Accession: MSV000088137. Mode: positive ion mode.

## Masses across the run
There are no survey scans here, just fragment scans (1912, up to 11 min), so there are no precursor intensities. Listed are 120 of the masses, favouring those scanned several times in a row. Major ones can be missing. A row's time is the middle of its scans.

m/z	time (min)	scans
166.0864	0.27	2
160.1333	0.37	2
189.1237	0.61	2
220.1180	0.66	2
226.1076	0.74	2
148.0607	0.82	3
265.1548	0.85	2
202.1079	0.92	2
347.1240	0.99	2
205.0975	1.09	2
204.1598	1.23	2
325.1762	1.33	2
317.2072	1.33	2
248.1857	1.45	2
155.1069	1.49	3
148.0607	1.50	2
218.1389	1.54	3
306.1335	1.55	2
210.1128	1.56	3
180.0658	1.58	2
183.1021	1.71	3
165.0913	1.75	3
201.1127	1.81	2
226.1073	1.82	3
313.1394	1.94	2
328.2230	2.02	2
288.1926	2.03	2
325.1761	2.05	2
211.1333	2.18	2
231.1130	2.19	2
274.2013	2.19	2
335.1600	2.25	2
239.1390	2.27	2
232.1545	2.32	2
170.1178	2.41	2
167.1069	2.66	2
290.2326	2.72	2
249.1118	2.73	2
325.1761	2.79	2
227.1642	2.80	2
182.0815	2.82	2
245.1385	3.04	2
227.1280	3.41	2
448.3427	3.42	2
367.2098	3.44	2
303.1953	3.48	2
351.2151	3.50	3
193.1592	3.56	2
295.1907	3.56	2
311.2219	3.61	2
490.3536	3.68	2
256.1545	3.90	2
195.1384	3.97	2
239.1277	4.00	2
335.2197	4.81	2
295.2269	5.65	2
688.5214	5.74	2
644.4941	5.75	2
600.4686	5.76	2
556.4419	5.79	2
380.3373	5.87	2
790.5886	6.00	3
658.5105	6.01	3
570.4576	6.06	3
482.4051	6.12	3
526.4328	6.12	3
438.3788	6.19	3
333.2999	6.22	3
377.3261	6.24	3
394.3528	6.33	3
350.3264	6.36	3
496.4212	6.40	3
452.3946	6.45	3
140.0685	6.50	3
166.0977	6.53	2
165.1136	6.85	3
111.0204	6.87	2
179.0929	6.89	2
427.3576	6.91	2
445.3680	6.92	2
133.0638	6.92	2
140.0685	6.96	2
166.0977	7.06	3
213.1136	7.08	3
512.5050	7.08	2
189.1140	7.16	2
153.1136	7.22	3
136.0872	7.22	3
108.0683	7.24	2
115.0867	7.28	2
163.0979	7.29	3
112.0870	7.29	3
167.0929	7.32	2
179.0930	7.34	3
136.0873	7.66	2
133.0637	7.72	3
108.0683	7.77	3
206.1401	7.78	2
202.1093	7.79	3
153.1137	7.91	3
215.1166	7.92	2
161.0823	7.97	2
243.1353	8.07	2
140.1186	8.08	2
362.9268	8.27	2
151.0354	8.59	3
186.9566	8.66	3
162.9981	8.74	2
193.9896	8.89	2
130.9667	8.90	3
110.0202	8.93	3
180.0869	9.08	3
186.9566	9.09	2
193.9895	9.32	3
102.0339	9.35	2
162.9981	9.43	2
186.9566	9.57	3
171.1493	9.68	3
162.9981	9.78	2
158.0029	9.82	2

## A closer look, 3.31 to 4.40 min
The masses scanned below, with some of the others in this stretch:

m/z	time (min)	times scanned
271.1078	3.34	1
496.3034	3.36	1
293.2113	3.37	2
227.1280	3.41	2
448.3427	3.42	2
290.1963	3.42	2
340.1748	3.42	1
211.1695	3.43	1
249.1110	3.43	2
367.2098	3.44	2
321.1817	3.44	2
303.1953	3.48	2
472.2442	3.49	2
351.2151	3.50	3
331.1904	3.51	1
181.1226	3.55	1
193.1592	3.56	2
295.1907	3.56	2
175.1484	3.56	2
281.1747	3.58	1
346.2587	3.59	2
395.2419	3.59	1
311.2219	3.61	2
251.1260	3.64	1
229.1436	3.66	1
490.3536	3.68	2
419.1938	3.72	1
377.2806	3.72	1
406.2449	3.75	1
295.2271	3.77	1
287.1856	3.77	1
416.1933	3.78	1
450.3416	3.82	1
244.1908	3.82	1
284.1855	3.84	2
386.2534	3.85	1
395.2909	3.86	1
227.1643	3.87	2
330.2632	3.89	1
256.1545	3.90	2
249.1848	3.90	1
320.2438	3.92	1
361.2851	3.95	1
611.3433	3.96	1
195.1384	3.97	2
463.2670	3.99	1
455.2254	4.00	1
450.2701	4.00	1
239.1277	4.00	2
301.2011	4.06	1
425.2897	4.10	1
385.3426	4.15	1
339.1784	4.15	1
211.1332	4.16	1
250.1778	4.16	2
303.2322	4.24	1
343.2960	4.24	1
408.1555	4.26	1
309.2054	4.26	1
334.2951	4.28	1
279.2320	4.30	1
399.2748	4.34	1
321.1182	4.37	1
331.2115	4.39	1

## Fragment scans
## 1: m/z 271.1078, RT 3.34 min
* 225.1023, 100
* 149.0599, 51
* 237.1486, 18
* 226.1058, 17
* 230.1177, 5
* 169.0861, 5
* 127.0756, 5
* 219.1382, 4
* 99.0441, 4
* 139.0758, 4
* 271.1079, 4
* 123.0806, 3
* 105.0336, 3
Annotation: C15H15N2O3+; most likely C15H14N2O3 as [M+H]+. No structure assigned.
Assigned peaks: m/z 99.0441 C5H7O2+; m/z 127.0756 C7H11O2+; m/z 149.0599 C9H9O2+; m/z 225.1023 C14H13N2O+; m/z 271.1079 precursor

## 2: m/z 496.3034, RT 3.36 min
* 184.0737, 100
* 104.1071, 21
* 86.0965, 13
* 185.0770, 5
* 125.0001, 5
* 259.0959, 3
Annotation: [M+H]+ of PC 15:0, C23H46NO8P.
Assigned peaks: m/z 86.0965 C5H12N+; m/z 104.1071 C5H14NO+; m/z 125.0001 C2H6O4P+; m/z 184.0737 C5H15NO4P+

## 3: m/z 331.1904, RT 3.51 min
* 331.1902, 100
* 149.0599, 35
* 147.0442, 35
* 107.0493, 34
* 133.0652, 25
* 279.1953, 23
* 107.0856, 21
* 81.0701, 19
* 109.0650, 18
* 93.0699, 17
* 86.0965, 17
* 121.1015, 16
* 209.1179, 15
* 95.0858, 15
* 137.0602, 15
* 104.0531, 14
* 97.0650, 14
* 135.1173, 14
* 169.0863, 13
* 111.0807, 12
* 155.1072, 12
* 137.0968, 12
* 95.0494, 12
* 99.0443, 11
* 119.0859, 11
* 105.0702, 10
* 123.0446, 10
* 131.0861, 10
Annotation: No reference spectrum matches. No formula scored well. By mass alone: 155.1072 C9H15O2+, 137.0968 C9H13O+, 137.0602 C8H9O2+, 135.1173 C10H15+, 131.0861 C10H11+, 123.0446 C7H7O2+, 121.1015 C9H13+, 119.0859 C9H11+, 111.0807 C7H11O+, 109.0650 C7H9O+, 107.0856 C8H11+, 107.0493 C7H7O+, 105.0702 C8H9+, 99.0443 C5H7O2+, 97.0650 C6H9O+, 95.0858 C7H11+, 95.0494 C6H7O+, 93.0699 C7H9+, 86.0965 C5H12N+, 81.0701 C6H9+.

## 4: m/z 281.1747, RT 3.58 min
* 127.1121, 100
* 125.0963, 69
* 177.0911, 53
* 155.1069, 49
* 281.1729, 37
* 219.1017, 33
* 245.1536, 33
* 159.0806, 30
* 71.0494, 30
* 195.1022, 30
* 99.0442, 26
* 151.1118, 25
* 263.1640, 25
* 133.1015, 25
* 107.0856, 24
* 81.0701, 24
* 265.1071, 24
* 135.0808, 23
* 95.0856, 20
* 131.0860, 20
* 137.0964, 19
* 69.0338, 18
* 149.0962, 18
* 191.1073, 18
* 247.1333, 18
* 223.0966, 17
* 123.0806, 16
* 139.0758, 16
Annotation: The ion is C16H25O4+.
Assigned peaks: m/z 69.0338 C4H5O+; m/z 71.0494 C4H7O+; m/z 81.0701 C6H9+; m/z 95.0856 C7H11+; m/z 99.0442 C5H7O2+; m/z 107.0856 C8H11+; m/z 123.0806 C8H11O+; m/z 125.0963 C8H13O+; m/z 127.1121 C8H15O+; m/z 131.0860 C10H11+; m/z 133.1015 C10H13+; m/z 135.0808 C9H11O+; m/z 137.0964 C9H13O+; m/z 139.0758 C8H11O2+; m/z 149.0962 C10H13O+; m/z 151.1118 C10H15O+; m/z 155.1069 C9H15O2+; m/z 177.0911 C11H13O2+; m/z 191.1073 C12H15O2+; m/z 195.1022 C11H15O3+; m/z 219.1017 C13H15O3+; m/z 223.0966 C12H15O4+; m/z 245.1536 C16H21O2+; m/z 247.1333 C15H19O3+; m/z 263.1640 C16H23O3+; m/z 281.1729 precursor

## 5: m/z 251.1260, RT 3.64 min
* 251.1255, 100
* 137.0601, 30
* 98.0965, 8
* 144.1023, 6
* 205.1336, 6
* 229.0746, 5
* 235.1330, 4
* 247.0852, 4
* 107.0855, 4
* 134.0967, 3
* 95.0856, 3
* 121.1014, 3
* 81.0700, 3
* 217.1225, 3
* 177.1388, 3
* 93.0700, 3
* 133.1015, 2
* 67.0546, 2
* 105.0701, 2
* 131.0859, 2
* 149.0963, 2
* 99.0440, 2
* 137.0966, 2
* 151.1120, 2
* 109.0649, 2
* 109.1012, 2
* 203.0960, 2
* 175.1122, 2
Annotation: The ion is C12H20NaO4+. Another ion of the same compound would help confirm this.
Assigned peaks: m/z 67.0546 C5H7+; m/z 81.0700 C6H9+; m/z 93.0700 C7H9+; m/z 95.0856 C7H11+; m/z 99.0440 C5H7O2+; m/z 105.0701 C8H9+; m/z 107.0855 C8H11+; m/z 109.0649 C7H9O+; m/z 109.1012 C8H13+; m/z 121.1014 C9H13+; m/z 131.0859 C10H11+; m/z 133.1015 C10H13+; m/z 137.0601 C8H9O2+; m/z 137.0966 C9H13O+; m/z 149.0963 C10H13O+; m/z 151.1120 C10H15O+; m/z 175.1122 C12H15O+; m/z 251.1255 precursor

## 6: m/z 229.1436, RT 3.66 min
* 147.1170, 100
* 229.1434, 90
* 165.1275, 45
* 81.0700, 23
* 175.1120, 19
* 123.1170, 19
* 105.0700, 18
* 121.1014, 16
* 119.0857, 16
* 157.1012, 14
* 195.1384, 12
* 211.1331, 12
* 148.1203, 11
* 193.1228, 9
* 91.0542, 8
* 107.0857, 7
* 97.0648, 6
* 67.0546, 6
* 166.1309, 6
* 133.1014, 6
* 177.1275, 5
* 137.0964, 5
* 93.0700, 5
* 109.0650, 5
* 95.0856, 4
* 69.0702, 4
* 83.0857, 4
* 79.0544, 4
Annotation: Level 3: C12H20O4 | [M+H]+ | FA 12:2;O2 or isomer.
Assigned peaks: m/z 67.0546 C5H7+; m/z 69.0702 C5H9+; m/z 79.0544 C6H7+; m/z 81.0700 C6H9+; m/z 83.0857 C6H11+; m/z 91.0542 C7H7+; m/z 93.0700 C7H9+; m/z 95.0856 C7H11+; m/z 97.0648 C6H9O+; m/z 105.0700 C8H9+; m/z 107.0857 C8H11+; m/z 109.0650 C7H9O+; m/z 119.0857 C9H11+; m/z 121.1014 C9H13+; m/z 123.1170 C9H15+; m/z 133.1014 C10H13+; m/z 147.1170 C11H15+; m/z 157.1012 C12H13+; m/z 165.1275 C11H17O+; m/z 175.1120 C12H15O+; m/z 193.1228 C12H17O2+; m/z 229.1434 precursor

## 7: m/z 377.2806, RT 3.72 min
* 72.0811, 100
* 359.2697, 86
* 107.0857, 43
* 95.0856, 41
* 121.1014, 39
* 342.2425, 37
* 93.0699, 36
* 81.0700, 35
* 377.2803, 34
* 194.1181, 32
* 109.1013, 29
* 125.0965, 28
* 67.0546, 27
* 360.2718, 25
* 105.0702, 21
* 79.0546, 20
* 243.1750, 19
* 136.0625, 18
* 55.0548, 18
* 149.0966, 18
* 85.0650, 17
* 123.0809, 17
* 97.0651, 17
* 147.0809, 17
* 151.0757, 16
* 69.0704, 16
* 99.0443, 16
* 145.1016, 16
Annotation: Tentative composition C22H37N2O3+.
Assigned peaks: m/z 55.0548 C4H7+; m/z 67.0546 C5H7+; m/z 69.0704 C5H9+; m/z 72.0811 C4H10N+; m/z 79.0546 C6H7+; m/z 81.0700 C6H9+; m/z 85.0650 C5H9O+; m/z 93.0699 C7H9+; m/z 95.0856 C7H11+; m/z 97.0651 C6H9O+; m/z 99.0443 C5H7O2+; m/z 105.0702 C8H9+; m/z 107.0857 C8H11+; m/z 109.1013 C8H13+; m/z 121.1014 C9H13+; m/z 123.0809 C8H11O+; m/z 125.0965 C8H13O+; m/z 136.0625 C7H8N2O+•; m/z 145.1016 C11H13+; m/z 147.0809 C10H11O+; m/z 149.0966 C10H13O+; m/z 151.0757 C9H11O2+; m/z 194.1181 C11H16NO2+; m/z 243.1750 C17H23O+; m/z 342.2425 C22H32NO2+; m/z 359.2697 C22H35N2O2+; m/z 377.2803 precursor

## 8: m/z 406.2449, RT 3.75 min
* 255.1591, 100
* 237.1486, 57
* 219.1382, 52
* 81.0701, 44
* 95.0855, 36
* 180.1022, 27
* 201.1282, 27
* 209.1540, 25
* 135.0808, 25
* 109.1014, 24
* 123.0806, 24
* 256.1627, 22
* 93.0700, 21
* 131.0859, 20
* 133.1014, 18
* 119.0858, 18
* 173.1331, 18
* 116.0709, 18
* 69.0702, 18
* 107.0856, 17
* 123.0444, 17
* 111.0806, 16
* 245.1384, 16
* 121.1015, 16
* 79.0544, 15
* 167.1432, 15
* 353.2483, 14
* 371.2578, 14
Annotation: Tentative composition C19H36NO8+. This scan alone may not settle the call.
Assigned peaks: m/z 69.0702 C5H9+; m/z 79.0544 C6H7+; m/z 81.0701 C6H9+; m/z 93.0700 C7H9+; m/z 95.0855 C7H11+; m/z 107.0856 C8H11+; m/z 109.1014 C8H13+; m/z 111.0806 C7H11O+; m/z 119.0858 C9H11+; m/z 121.1015 C9H13+; m/z 123.0444 C7H7O2+; m/z 123.0806 C8H11O+; m/z 131.0859 C10H11+; m/z 133.1014 C10H13+; m/z 135.0808 C9H11O+; m/z 167.1432 C11H19O+; m/z 173.1331 C13H17+; m/z 180.1022 C10H14NO2+; m/z 201.1282 C14H17O+; m/z 209.1540 C13H21O2+; m/z 219.1382 C14H19O2+; m/z 245.1384 C12H21O5+; m/z 255.1591 C14H23O4+

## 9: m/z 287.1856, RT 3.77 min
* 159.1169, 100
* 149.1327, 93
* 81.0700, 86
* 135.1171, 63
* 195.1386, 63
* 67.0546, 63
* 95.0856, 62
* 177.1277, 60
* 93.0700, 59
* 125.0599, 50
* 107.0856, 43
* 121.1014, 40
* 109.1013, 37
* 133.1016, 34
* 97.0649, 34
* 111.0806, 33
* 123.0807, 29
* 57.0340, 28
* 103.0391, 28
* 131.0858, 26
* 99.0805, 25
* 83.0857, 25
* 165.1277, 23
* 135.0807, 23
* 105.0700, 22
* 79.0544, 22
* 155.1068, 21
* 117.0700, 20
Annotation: The ion is C15H27O5+.
Assigned peaks: m/z 57.0340 C3H5O+; m/z 67.0546 C5H7+; m/z 79.0544 C6H7+; m/z 81.0700 C6H9+; m/z 83.0857 C6H11+; m/z 93.0700 C7H9+; m/z 95.0856 C7H11+; m/z 97.0649 C6H9O+; m/z 99.0805 C6H11O+; m/z 103.0391 C4H7O3+; m/z 105.0700 C8H9+; m/z 107.0856 C8H11+; m/z 109.1013 C8H13+; m/z 111.0806 C7H11O+; m/z 117.0700 C9H9+; m/z 121.1014 C9H13+; m/z 123.0807 C8H11O+; m/z 125.0599 C7H9O2+; m/z 131.0858 C10H11+; m/z 133.1016 C10H13+; m/z 135.0807 C9H11O+; m/z 135.1171 C10H15+; m/z 149.1327 C11H17+; m/z 155.1068 C9H15O2+; m/z 159.1169 C12H15+; m/z 165.1277 C11H17O+; m/z 177.1277 C12H17O+; m/z 195.1386 C12H19O2+

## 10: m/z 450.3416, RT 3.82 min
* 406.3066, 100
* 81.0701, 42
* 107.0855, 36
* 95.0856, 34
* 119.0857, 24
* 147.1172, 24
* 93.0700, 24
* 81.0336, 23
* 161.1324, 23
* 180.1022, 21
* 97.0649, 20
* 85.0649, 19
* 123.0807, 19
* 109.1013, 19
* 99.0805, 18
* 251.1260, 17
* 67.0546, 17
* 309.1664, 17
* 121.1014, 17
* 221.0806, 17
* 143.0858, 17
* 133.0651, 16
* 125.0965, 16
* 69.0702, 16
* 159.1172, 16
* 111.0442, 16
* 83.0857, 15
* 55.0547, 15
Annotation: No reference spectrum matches. No formula scored well. By mass alone: 161.1324 C12H17+, 159.1172 C12H15+, 147.1172 C11H15+, 143.0858 C11H11+, 125.0965 C8H13O+, 123.0807 C8H11O+, 121.1014 C9H13+, 119.0857 C9H11+, 111.0442 C6H7O2+, 109.1013 C8H13+, 107.0855 C8H11+, 99.0805 C6H11O+, 97.0649 C6H9O+, 95.0856 C7H11+, 93.0700 C7H9+, 85.0649 C5H9O+, 83.0857 C6H11+, 81.0701 C6H9+, 81.0336 C5H5O+, 69.0702 C5H9+, 67.0546 C5H7+, 55.0547 C4H7+.

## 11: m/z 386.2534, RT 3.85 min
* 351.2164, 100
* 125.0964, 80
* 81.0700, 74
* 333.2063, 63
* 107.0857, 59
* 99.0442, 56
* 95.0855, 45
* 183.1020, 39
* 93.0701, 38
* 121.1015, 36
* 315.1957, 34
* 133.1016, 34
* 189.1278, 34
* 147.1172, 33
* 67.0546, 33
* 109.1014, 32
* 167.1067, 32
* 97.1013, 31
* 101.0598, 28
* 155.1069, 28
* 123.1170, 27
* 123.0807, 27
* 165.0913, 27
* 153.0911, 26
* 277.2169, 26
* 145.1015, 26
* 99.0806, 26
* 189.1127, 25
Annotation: C20H36NO6+; most likely C20H32O6 as [M+NH4]+. No structure assigned.
Assigned peaks: m/z 67.0546 C5H7+; m/z 81.0700 C6H9+; m/z 93.0701 C7H9+; m/z 95.0855 C7H11+; m/z 97.1013 C7H13+; m/z 99.0442 C5H7O2+; m/z 99.0806 C6H11O+; m/z 101.0598 C5H9O2+; m/z 107.0857 C8H11+; m/z 109.1014 C8H13+; m/z 121.1015 C9H13+; m/z 123.0807 C8H11O+; m/z 123.1170 C9H15+; m/z 125.0964 C8H13O+; m/z 133.1016 C10H13+; m/z 145.1015 C11H13+; m/z 147.1172 C11H15+; m/z 153.0911 C9H13O2+; m/z 155.1069 C9H15O2+; m/z 165.0913 C10H13O2+; m/z 167.1067 C10H15O2+; m/z 183.1020 C10H15O3+; m/z 189.1127 C9H17O4+; m/z 189.1278 C13H17O+; m/z 277.2169 C18H29O2+; m/z 315.1957 C20H27O3+; m/z 333.2063 C20H29O4+; m/z 351.2164 C20H31O5+

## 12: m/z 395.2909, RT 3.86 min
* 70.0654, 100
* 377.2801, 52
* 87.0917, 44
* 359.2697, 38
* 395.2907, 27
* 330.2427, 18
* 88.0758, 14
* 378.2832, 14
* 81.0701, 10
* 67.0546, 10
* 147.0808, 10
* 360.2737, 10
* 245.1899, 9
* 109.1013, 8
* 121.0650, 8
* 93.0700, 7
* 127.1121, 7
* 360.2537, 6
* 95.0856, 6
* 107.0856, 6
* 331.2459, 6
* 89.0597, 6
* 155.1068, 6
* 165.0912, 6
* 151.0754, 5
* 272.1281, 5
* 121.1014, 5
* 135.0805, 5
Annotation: C22H39N2O4+; most likely C22H38N2O4 as [M+H]+. No structure assigned.
Assigned peaks: m/z 67.0546 C5H7+; m/z 70.0654 C4H8N+; m/z 81.0701 C6H9+; m/z 87.0917 C4H11N2+; m/z 88.0758 C4H10NO+; m/z 93.0700 C7H9+; m/z 95.0856 C7H11+; m/z 107.0856 C8H11+; m/z 109.1013 C8H13+; m/z 121.0650 C8H9O+; m/z 121.1014 C9H13+; m/z 127.1121 C8H15O+; m/z 135.0805 C9H11O+; m/z 147.0808 C10H11O+; m/z 151.0754 C9H11O2+; m/z 155.1068 C9H15O2+; m/z 165.0912 C10H13O2+; m/z 245.1899 C17H25O+; m/z 330.2427 C21H32NO2+; m/z 359.2697 C22H35N2O2+; m/z 360.2537 C22H34NO3+; m/z 377.2801 C22H37N2O3+; m/z 395.2907 precursor

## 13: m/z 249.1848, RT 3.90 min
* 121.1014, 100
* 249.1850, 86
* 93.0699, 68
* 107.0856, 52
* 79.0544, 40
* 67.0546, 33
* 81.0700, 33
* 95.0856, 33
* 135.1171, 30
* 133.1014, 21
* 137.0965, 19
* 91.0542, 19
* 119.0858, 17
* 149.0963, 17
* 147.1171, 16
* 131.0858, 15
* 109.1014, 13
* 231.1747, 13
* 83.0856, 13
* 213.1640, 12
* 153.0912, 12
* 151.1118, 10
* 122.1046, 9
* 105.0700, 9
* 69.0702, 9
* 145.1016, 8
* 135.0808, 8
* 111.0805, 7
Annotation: Level 3: related to FA 18:4, with -C2H4 (-28.0313 Da). So [M+H]+ of C16H24O2. Likely change: C2H4 fewer (chain two carbons shorter). The link is tentative.
Assigned peaks: m/z 67.0546 C5H7+; m/z 69.0702 C5H9+; m/z 79.0544 C6H7+; m/z 81.0700 C6H9+; m/z 83.0856 C6H11+; m/z 91.0542 C7H7+; m/z 93.0699 C7H9+; m/z 95.0856 C7H11+; m/z 105.0700 C8H9+; m/z 107.0856 C8H11+; m/z 109.1014 C8H13+; m/z 111.0805 C7H11O+; m/z 119.0858 C9H11+; m/z 121.1014 C9H13+; m/z 131.0858 C10H11+; m/z 133.1014 C10H13+; m/z 135.1171 C10H15+; m/z 137.0965 C9H13O+; m/z 145.1016 C11H13+; m/z 147.1171 C11H15+; m/z 151.1118 C10H15O+; m/z 231.1747 C16H23O+; m/z 249.1850 precursor

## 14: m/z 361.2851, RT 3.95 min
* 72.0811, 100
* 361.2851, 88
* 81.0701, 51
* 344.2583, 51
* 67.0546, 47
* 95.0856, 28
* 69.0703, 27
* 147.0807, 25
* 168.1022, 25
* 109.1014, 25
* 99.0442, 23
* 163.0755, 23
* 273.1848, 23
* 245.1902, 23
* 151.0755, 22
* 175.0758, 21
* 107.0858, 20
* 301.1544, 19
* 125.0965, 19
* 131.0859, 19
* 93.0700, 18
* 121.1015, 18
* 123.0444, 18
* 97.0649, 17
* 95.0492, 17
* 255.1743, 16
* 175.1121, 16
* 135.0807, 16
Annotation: The ion is C22H37N2O2+.
Assigned peaks: m/z 67.0546 C5H7+; m/z 69.0703 C5H9+; m/z 72.0811 C4H10N+; m/z 81.0701 C6H9+; m/z 93.0700 C7H9+; m/z 95.0492 C6H7O+; m/z 95.0856 C7H11+; m/z 97.0649 C6H9O+; m/z 99.0442 C5H7O2+; m/z 107.0858 C8H11+; m/z 109.1014 C8H13+; m/z 121.1015 C9H13+; m/z 123.0444 C7H7O2+; m/z 125.0965 C8H13O+; m/z 131.0859 C10H11+; m/z 135.0807 C9H11O+; m/z 147.0807 C10H11O+; m/z 151.0755 C9H11O2+; m/z 163.0755 C10H11O2+; m/z 168.1022 C9H14NO2+; m/z 175.0758 C11H11O2+; m/z 175.1121 C12H15O+; m/z 245.1902 C17H25O+; m/z 273.1848 C18H25O2+; m/z 344.2583 C22H34NO2+; m/z 361.2851 precursor

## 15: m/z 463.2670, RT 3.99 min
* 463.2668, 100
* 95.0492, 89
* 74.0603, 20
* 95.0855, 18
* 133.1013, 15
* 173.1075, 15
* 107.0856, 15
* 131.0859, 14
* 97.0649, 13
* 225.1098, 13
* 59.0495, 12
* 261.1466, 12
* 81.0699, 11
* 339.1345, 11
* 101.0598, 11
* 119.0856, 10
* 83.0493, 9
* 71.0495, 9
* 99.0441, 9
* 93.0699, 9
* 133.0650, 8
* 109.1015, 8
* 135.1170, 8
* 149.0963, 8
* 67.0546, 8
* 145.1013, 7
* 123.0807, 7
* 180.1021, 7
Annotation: C24H40NaO7+; most likely C24H40O7 as [M+Na]+. No structure assigned. Another ion of the same compound would help confirm this.
Assigned peaks: m/z 59.0495 C3H7O+; m/z 67.0546 C5H7+; m/z 71.0495 C4H7O+; m/z 81.0699 C6H9+; m/z 83.0493 C5H7O+; m/z 93.0699 C7H9+; m/z 95.0492 C6H7O+; m/z 95.0855 C7H11+; m/z 97.0649 C6H9O+; m/z 99.0441 C5H7O2+; m/z 101.0598 C5H9O2+; m/z 107.0856 C8H11+; m/z 109.1015 C8H13+; m/z 119.0856 C9H11+; m/z 123.0807 C8H11O+; m/z 131.0859 C10H11+; m/z 133.0650 C9H9O+; m/z 133.1013 C10H13+; m/z 135.1170 C10H15+; m/z 145.1013 C11H13+; m/z 149.0963 C10H13O+; m/z 225.1098 C10H18NaO4+; m/z 261.1466 C14H22NaO3+; m/z 463.2668 precursor

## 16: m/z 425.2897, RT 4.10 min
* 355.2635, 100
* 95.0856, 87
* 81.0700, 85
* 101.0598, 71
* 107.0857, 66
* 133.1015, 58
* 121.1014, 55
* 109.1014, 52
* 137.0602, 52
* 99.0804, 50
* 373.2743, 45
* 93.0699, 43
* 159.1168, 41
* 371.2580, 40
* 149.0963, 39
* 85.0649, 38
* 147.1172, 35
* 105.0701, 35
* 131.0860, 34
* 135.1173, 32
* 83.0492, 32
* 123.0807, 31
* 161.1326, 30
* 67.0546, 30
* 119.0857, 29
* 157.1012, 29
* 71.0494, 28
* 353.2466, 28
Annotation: C24H41O6+; most likely C24H40O6 as [M+H]+. No structure assigned.
Assigned peaks: m/z 67.0546 C5H7+; m/z 71.0494 C4H7O+; m/z 81.0700 C6H9+; m/z 83.0492 C5H7O+; m/z 85.0649 C5H9O+; m/z 93.0699 C7H9+; m/z 95.0856 C7H11+; m/z 99.0804 C6H11O+; m/z 101.0598 C5H9O2+; m/z 105.0701 C8H9+; m/z 107.0857 C8H11+; m/z 109.1014 C8H13+; m/z 119.0857 C9H11+; m/z 121.1014 C9H13+; m/z 123.0807 C8H11O+; m/z 131.0860 C10H11+; m/z 133.1015 C10H13+; m/z 135.1173 C10H15+; m/z 137.0602 C8H9O2+; m/z 147.1172 C11H15+; m/z 149.0963 C10H13O+; m/z 157.1012 C12H13+; m/z 159.1168 C12H15+; m/z 161.1326 C12H17+; m/z 353.2466 C24H33O2+; m/z 371.2580 C24H35O3+

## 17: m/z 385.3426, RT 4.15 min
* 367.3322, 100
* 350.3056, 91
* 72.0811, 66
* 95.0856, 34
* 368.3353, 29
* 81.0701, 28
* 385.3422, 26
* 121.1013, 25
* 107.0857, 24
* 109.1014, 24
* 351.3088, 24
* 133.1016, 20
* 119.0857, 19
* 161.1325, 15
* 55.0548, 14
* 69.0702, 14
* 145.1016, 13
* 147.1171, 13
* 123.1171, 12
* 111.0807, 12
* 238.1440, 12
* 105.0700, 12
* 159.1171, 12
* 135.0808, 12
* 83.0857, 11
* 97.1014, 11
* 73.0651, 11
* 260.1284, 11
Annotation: C22H45N2O3+; most likely C22H44N2O3 as [M+H]+. No structure assigned.
Assigned peaks: m/z 55.0548 C4H7+; m/z 69.0702 C5H9+; m/z 72.0811 C4H10N+; m/z 73.0651 C4H9O+; m/z 81.0701 C6H9+; m/z 83.0857 C6H11+; m/z 95.0856 C7H11+; m/z 97.1014 C7H13+; m/z 105.0700 C8H9+; m/z 107.0857 C8H11+; m/z 109.1014 C8H13+; m/z 111.0807 C7H11O+; m/z 119.0857 C9H11+; m/z 121.1013 C9H13+; m/z 123.1171 C9H15+; m/z 133.1016 C10H13+; m/z 135.0808 C9H11O+; m/z 145.1016 C11H13+; m/z 147.1171 C11H15+; m/z 159.1171 C12H15+; m/z 161.1325 C12H17+; m/z 350.3056 C22H40NO2+; m/z 367.3322 C22H43N2O2+; m/z 385.3422 precursor

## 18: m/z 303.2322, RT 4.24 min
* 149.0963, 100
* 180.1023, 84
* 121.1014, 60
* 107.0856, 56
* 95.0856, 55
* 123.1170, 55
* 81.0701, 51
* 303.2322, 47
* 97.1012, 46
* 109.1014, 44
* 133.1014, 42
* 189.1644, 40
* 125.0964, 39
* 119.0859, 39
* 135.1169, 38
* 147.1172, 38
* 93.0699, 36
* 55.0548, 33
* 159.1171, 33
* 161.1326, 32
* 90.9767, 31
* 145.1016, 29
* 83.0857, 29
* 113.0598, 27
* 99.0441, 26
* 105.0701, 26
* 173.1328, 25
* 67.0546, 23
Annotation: The ion is C20H31O2+.
Assigned peaks: m/z 55.0548 C4H7+; m/z 67.0546 C5H7+; m/z 81.0701 C6H9+; m/z 83.0857 C6H11+; m/z 93.0699 C7H9+; m/z 95.0856 C7H11+; m/z 97.1012 C7H13+; m/z 99.0441 C5H7O2+; m/z 105.0701 C8H9+; m/z 107.0856 C8H11+; m/z 109.1014 C8H13+; m/z 113.0598 C6H9O2+; m/z 119.0859 C9H11+; m/z 121.1014 C9H13+; m/z 123.1170 C9H15+; m/z 125.0964 C8H13O+; m/z 133.1014 C10H13+; m/z 135.1169 C10H15+; m/z 145.1016 C11H13+; m/z 147.1172 C11H15+; m/z 149.0963 C10H13O+; m/z 159.1171 C12H15+; m/z 161.1326 C12H17+; m/z 173.1328 C13H17+; m/z 189.1644 C14H21+; m/z 303.2322 precursor

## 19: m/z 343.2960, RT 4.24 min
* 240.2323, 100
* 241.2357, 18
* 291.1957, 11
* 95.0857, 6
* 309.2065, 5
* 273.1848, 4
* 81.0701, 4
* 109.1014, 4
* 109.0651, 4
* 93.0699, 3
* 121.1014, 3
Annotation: The ion is C19H39N2O3+.
Assigned peaks: m/z 81.0701 C6H9+; m/z 95.0857 C7H11+; m/z 240.2323 C15H30NO+

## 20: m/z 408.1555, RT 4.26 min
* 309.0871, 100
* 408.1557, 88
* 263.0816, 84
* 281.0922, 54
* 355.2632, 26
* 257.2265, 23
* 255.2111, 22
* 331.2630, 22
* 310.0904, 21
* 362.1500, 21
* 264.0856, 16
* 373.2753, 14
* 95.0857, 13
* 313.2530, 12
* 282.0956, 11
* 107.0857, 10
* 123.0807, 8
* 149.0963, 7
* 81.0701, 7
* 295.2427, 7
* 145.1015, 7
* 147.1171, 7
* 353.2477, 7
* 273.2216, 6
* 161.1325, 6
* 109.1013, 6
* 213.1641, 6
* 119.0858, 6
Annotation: C22H22N3O5+; most likely C22H21N3O5 as [M+H]+. No structure assigned.
Assigned peaks: m/z 81.0701 C6H9+; m/z 95.0857 C7H11+; m/z 107.0857 C8H11+; m/z 109.1013 C8H13+; m/z 119.0858 C9H11+; m/z 123.0807 C8H11O+; m/z 145.1015 C11H13+; m/z 147.1171 C11H15+; m/z 149.0963 C10H13O+; m/z 161.1325 C12H17+; m/z 263.0816 C16H11N2O2+; m/z 281.0922 C16H13N2O3+; m/z 309.0871 C17H13N2O4+; m/z 362.1500 C21H20N3O3+; m/z 408.1557 precursor

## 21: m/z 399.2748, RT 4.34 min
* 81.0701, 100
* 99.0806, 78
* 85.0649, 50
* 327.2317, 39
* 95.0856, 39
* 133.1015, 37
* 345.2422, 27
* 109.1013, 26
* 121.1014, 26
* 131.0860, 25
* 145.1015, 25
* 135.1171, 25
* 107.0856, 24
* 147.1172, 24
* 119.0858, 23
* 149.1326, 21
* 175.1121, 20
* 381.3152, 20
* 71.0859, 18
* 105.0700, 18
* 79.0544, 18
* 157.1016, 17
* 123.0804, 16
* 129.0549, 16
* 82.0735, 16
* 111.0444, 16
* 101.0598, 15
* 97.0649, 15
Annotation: C22H39O6+; most likely C22H38O6 as [M+H]+. No structure assigned.
Assigned peaks: m/z 71.0859 C5H11+; m/z 79.0544 C6H7+; m/z 81.0701 C6H9+; m/z 85.0649 C5H9O+; m/z 95.0856 C7H11+; m/z 97.0649 C6H9O+; m/z 99.0806 C6H11O+; m/z 101.0598 C5H9O2+; m/z 105.0700 C8H9+; m/z 107.0856 C8H11+; m/z 109.1013 C8H13+; m/z 111.0444 C6H7O2+; m/z 119.0858 C9H11+; m/z 121.1014 C9H13+; m/z 123.0804 C8H11O+; m/z 129.0549 C6H9O3+; m/z 131.0860 C10H11+; m/z 133.1015 C10H13+; m/z 135.1171 C10H15+; m/z 145.1015 C11H13+; m/z 147.1172 C11H15+; m/z 149.1326 C11H17+; m/z 157.1016 C12H13+; m/z 175.1121 C12H15O+; m/z 327.2317 C22H31O2+; m/z 345.2422 C22H33O3+

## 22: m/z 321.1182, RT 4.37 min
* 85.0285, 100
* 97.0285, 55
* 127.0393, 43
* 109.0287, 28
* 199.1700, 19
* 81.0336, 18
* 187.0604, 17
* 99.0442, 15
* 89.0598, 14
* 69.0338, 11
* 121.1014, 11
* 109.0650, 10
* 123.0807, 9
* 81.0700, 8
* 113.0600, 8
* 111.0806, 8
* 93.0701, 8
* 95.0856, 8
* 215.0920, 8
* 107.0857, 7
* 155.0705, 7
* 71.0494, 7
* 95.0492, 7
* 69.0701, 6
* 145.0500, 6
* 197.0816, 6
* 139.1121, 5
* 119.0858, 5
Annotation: The ion is C13H21O9+.
Assigned peaks: m/z 69.0338 C4H5O+; m/z 69.0701 C5H9+; m/z 71.0494 C4H7O+; m/z 81.0336 C5H5O+; m/z 81.0700 C6H9+; m/z 85.0285 C4H5O2+; m/z 89.0598 C4H9O2+; m/z 93.0701 C7H9+; m/z 95.0492 C6H7O+; m/z 95.0856 C7H11+; m/z 97.0285 C5H5O2+; m/z 99.0442 C5H7O2+; m/z 107.0857 C8H11+; m/z 109.0287 C6H5O2+; m/z 109.0650 C7H9O+; m/z 111.0806 C7H11O+; m/z 113.0600 C6H9O2+; m/z 119.0858 C9H11+; m/z 121.1014 C9H13+; m/z 123.0807 C8H11O+; m/z 127.0393 C6H7O3+; m/z 139.1121 C9H15O+; m/z 145.0500 C6H9O4+; m/z 155.0705 C8H11O3+; m/z 187.0604 C8H11O5+; m/z 197.0816 C10H13O4+; m/z 215.0920 C10H15O5+

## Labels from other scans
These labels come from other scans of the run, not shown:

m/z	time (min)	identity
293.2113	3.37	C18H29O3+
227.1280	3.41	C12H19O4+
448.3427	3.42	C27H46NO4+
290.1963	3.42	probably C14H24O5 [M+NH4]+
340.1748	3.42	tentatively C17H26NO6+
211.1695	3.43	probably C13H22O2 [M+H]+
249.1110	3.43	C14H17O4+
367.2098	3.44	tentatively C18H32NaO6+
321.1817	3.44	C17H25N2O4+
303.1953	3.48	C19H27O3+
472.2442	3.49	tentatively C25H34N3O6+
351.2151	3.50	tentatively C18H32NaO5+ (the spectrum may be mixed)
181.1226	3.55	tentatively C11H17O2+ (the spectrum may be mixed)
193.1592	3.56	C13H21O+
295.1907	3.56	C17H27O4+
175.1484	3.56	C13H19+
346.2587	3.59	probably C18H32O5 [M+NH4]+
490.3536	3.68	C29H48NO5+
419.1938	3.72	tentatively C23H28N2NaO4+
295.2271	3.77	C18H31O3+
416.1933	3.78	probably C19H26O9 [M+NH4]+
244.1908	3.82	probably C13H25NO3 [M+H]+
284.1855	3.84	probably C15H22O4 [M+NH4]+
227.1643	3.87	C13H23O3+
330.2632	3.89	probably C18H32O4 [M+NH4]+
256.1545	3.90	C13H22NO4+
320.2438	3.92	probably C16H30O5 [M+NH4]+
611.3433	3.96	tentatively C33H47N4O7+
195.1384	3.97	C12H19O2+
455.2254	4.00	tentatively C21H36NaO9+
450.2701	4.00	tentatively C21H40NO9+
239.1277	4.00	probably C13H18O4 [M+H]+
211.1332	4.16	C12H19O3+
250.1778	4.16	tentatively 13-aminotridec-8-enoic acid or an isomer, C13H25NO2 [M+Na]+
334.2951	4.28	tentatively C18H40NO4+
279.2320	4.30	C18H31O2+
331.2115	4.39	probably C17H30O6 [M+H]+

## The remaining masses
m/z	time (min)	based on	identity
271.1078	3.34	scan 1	probably C15H14N2O3 [M+H]+
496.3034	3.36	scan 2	PC 15:0, C23H46NO8P [M+H]+
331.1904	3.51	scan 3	unlabelled
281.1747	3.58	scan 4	C16H25O4+
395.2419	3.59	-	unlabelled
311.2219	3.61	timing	probably [M+H-H2O]+ of the molecule that gives 346.2587 (C18H32O5)
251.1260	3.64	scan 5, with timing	probably [M+Na]+ of the molecule that gives 229.1436 (tentatively FA 12:2;O2 or an isomer)
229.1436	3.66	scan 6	tentatively FA 12:2;O2 or an isomer, C12H20O4 [M+H]+
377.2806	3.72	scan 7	tentatively C22H37N2O3+
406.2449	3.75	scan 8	tentatively C19H36NO8+
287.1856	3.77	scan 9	C15H27O5+
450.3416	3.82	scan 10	unlabelled
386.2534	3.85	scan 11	probably C20H32O6 [M+NH4]+
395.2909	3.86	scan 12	probably C22H38N2O4 [M+H]+
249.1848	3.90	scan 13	probably C16H24O2 [M+H]+
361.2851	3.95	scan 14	C22H37N2O2+
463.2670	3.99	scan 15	probably C24H40O7 [M+Na]+
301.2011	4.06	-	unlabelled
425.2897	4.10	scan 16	probably C24H40O6 [M+H]+
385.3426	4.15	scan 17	probably C22H44N2O3 [M+H]+
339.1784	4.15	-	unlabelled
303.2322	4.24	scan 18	C20H31O2+
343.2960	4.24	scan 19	C19H39N2O3+
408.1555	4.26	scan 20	probably C22H21N3O5 [M+H]+
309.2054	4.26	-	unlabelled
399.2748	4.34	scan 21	probably C22H38O6 [M+H]+
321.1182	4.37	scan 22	C13H21O9+

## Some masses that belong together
- At 3.59 min, 2 masses probably come from one molecule, C18H32O5: 346.2587 [M+NH4]+ and 311.2219 [M+H-H2O]+.
- At 3.66 min, 2 masses probably come from one molecule, tentatively FA 12:2;O2 or an isomer (C12H20O4): 229.1436 [M+H]+ and 251.1260 [M+Na]+.